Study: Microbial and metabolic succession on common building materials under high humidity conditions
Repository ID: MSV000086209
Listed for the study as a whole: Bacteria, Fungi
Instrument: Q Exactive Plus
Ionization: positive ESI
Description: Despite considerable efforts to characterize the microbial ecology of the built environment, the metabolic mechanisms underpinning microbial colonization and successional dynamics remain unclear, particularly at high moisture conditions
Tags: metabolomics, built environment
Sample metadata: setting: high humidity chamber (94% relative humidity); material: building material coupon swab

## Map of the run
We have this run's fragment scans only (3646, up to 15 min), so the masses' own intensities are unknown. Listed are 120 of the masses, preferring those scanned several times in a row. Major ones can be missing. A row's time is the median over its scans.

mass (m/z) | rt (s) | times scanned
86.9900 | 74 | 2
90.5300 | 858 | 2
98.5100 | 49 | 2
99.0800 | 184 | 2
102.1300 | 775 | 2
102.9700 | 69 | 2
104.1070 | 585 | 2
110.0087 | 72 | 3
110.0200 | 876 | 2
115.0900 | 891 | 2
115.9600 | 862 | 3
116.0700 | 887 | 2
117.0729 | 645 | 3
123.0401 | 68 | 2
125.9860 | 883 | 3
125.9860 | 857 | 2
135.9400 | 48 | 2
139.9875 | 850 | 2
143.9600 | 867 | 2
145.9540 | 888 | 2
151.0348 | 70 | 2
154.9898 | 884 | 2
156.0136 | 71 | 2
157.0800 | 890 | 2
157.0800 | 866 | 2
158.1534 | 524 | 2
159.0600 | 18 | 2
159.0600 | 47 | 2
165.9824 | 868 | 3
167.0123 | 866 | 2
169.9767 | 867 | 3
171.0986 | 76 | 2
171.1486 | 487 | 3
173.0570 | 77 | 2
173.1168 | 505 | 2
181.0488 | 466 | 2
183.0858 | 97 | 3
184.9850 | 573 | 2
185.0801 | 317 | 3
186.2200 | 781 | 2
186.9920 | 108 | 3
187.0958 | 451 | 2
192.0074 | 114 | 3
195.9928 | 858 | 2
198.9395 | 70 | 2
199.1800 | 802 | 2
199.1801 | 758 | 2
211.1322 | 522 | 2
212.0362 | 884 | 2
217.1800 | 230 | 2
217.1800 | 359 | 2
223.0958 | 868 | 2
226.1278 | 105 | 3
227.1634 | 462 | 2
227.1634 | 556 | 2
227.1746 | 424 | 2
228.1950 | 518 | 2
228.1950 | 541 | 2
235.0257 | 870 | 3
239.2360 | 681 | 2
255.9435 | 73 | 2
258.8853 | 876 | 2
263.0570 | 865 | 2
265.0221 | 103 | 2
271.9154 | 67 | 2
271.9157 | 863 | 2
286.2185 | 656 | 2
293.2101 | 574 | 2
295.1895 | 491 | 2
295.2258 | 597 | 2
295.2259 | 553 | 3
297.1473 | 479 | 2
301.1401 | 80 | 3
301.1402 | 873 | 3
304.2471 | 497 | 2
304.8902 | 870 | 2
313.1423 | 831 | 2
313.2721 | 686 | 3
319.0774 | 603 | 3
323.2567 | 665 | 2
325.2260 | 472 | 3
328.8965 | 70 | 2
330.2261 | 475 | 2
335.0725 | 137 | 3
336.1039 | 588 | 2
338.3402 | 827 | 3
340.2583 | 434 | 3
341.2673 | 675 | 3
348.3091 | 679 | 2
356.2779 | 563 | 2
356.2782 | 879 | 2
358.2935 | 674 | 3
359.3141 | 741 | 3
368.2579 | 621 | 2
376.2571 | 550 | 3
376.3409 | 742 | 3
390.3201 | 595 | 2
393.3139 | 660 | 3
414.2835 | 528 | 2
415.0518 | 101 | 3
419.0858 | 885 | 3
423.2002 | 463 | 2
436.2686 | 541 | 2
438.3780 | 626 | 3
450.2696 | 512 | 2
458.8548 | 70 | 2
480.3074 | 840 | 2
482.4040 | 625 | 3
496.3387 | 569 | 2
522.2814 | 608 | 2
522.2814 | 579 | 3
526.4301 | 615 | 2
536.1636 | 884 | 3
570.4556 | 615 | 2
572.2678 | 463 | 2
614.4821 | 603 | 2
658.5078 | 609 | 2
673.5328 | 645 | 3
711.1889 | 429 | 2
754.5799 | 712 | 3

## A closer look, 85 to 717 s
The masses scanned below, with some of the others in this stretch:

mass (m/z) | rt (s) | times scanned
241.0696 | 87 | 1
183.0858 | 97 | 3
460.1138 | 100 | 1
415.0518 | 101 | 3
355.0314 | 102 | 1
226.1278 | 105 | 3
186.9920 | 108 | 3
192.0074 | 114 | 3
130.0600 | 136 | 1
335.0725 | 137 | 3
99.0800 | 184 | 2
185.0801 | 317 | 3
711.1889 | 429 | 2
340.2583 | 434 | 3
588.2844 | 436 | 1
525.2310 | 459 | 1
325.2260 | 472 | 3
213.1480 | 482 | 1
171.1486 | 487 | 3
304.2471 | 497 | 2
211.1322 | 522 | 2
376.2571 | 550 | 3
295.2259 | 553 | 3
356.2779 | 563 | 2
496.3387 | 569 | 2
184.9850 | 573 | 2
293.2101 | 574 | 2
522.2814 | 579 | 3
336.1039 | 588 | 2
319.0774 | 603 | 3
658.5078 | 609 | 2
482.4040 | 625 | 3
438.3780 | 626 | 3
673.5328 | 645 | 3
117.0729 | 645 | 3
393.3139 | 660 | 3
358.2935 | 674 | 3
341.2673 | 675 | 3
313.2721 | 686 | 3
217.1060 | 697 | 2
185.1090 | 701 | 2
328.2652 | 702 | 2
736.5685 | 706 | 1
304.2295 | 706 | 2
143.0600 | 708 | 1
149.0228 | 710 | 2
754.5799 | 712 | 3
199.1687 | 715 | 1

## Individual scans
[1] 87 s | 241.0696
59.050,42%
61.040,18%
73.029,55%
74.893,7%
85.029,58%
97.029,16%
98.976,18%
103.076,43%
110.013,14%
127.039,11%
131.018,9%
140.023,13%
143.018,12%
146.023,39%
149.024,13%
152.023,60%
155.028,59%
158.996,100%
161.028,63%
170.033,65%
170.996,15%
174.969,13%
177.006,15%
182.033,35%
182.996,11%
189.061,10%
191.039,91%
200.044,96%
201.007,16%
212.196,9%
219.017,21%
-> Tentative composition C11H13O6+. This scan alone may not settle the call. Some main peaks are unassigned, so the spectrum may be mixed.

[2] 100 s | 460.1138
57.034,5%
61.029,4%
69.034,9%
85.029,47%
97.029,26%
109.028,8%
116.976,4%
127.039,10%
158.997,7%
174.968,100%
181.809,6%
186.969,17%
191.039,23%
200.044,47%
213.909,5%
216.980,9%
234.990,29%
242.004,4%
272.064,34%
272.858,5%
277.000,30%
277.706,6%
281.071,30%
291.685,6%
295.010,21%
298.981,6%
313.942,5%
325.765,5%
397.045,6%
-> Low-mass fragments fit 109.028 C6H5O2+, 97.029 C5H5O2+, 85.029 C4H5O2+, 69.034 C4H5O+.

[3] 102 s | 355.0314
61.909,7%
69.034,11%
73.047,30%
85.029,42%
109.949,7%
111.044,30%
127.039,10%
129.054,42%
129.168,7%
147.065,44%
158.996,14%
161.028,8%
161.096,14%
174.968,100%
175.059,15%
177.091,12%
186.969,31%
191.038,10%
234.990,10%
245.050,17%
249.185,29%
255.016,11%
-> Neutral losses: C6H12O6 to 174.968. Low-mass fragments fit 111.044 C6H7O2+, 85.029 C4H5O2+, 69.034 C4H5O+.

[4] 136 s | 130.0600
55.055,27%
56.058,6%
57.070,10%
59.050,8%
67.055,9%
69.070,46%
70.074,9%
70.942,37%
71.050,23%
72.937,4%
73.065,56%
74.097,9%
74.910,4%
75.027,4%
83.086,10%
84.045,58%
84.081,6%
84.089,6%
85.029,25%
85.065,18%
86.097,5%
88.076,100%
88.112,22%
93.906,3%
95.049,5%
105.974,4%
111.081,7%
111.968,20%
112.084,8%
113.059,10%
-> Low-mass fragments fit 85.029 C4H5O2+, 84.045 C4H6NO+, 59.050 C3H7O+. Possible markers: 84.045 (glutamate or glutamine fragment).

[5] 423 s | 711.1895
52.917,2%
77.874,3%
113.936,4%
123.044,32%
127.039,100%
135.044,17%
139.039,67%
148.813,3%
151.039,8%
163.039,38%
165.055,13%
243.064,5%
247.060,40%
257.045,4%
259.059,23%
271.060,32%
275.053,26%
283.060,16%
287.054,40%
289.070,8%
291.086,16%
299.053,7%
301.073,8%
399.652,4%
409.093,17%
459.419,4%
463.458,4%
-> Ion C35H35O16+, likely [M+H]+ of C35H34O16; structure open. Class: Flavonoids.
Chance of each structure for C35H34O16 [M+H]+:
- Oc1cc(O)c2c(c1)OC(c1ccc(O)c(O)c1)C(OC1OCC(O)C(O)C1O)C2c1c(O)cc(O)c2c1OC(c1ccc(O)c(O)c1)C(O)C2 (in silico), p=0.16
- Oc1cc(O)c2c(c1)OC(c1ccc(O)c(O)c1)C(O)C2c1c(OC2OCC(O)C(O)C2O)cc(O)c2c1OC(c1ccc(O)c(O)c1)C(O)C2, p=0.06
- other, p=0.78

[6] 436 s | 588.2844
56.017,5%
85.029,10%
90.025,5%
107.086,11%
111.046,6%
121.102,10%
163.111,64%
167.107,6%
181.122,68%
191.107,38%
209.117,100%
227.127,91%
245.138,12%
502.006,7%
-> The ion is C24H46NO15+.

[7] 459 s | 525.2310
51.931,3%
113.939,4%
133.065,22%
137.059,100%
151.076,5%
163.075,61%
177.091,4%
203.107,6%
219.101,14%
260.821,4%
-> The ion is C26H37O11+.

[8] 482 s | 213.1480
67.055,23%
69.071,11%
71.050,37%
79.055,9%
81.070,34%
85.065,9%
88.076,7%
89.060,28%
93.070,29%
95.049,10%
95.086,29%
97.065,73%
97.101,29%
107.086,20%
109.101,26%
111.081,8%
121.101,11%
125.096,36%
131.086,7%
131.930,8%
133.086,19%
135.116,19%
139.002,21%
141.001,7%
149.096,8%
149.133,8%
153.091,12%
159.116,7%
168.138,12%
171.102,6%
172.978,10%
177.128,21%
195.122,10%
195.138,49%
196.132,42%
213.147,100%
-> Neutral losses: H2O to 195.138, 2 H2O to 177.128, CH2O2 + H2O to 149.133. Ion C12H21O3+, likely [M+H]+ of C12H20O3; structure open.

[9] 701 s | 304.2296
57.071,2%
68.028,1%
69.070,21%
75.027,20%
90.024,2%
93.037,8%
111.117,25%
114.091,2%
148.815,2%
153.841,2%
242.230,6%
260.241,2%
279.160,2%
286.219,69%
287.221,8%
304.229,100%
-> Neutral losses: H2O to 286.219. Low-mass fragments fit 111.117 C8H15+, 69.070 C5H9+. Ranked ion formulas (unconfirmed): C16H34NO2S+, score 0.58. The first would be C16H33NO2S as [M+H]+.

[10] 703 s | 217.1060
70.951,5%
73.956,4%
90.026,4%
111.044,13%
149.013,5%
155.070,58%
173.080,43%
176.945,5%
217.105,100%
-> Low-mass fragments fit 155.070 C8H11O3+, 111.044 C6H7O2+. Ranked ion formulas (unconfirmed): C10H17O5+, score 0.60. The first would be C10H16O5 as [M+H]+.

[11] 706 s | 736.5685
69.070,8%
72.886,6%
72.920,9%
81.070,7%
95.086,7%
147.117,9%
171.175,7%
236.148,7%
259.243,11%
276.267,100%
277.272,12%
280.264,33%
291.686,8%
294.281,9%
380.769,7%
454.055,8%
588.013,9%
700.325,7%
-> Tentative composition C43H78NO8+.

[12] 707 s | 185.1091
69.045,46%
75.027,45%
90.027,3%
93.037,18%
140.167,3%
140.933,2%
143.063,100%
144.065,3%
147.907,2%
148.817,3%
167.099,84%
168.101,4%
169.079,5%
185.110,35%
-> Neutral losses: H2O to 167.099, C3H6 to 143.063.

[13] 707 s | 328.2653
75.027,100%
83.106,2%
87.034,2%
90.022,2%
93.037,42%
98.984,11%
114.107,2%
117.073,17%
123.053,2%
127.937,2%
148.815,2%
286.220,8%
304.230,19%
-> Ranked ion formulas (unconfirmed): C19H38NOS+, score 0.16.

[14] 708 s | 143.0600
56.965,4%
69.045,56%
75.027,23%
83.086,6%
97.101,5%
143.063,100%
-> Low-mass fragments fit 69.045 C3H5N2+.

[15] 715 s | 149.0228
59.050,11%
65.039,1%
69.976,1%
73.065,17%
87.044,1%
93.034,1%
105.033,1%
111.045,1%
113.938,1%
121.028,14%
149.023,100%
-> Neutral losses: CO to 121.028. The ion is C8H5O3+.

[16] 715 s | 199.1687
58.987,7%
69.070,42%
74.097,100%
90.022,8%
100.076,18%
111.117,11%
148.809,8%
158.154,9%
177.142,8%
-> Tentative composition C12H23O2+. This spectrum alone may not be enough to confirm it. Some main peaks are unassigned, so the spectrum may be mixed.

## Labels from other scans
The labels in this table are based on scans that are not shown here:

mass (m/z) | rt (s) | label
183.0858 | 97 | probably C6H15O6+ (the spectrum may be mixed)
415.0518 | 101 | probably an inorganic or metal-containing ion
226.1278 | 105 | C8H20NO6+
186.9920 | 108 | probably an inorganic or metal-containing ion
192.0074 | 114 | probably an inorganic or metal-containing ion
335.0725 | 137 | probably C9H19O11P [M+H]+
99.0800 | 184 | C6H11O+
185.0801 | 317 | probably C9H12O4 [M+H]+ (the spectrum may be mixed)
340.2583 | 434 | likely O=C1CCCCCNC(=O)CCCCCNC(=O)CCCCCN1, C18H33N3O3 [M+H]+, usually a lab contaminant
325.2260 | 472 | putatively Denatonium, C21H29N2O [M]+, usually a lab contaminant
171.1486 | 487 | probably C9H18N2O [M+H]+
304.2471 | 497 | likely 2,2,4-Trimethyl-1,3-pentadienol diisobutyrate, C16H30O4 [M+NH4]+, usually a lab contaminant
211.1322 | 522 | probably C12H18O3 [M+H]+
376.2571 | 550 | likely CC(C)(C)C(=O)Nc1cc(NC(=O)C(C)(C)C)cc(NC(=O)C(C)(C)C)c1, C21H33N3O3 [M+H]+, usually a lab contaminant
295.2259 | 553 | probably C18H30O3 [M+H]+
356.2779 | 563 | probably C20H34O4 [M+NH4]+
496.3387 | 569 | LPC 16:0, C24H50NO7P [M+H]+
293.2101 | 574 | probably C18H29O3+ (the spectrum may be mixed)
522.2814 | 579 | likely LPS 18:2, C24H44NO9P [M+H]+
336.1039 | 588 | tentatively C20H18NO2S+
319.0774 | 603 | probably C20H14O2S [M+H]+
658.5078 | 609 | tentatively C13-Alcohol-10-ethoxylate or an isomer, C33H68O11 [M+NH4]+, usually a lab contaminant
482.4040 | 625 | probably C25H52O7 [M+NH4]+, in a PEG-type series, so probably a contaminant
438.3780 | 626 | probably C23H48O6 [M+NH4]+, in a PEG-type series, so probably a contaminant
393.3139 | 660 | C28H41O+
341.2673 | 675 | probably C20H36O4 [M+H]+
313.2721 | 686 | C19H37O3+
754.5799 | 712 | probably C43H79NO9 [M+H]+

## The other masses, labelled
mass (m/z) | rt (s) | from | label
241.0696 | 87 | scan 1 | tentatively C11H13O6+ (the spectrum may be mixed)
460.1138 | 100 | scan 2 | unlabelled
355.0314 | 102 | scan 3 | unlabelled
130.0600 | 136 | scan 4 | unlabelled
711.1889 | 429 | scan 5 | probably C35H34O16 [M+H]+
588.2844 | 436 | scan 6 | C24H46NO15+
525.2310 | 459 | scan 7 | C26H37O11+
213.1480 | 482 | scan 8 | probably C12H20O3 [M+H]+
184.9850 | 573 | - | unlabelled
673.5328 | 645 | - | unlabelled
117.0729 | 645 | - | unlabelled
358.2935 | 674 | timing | probably [M+NH4]+ of the molecule that gives 341.2673 (C20H36O4)
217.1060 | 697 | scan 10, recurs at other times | unlabelled (perhaps background, or a peak's tail)
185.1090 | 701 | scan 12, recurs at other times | unlabelled (perhaps background, or a peak's tail)
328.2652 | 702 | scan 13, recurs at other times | unlabelled (perhaps background, or a peak's tail)
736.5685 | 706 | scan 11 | tentatively C43H78NO8+
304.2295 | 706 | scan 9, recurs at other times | unlabelled (perhaps background, or a peak's tail)
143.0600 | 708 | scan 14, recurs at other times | unlabelled (perhaps background, or a peak's tail)
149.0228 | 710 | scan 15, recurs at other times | probably C8H5O3+ (perhaps background, or a peak's tail)
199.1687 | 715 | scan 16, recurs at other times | tentatively C12H23O2+ (the spectrum may be mixed) (perhaps background, or a peak's tail)

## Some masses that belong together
- At 675 s, 2 masses probably come from one molecule, C20H36O4: 341.2673 [M+H]+ and 358.2935 [M+NH4]+.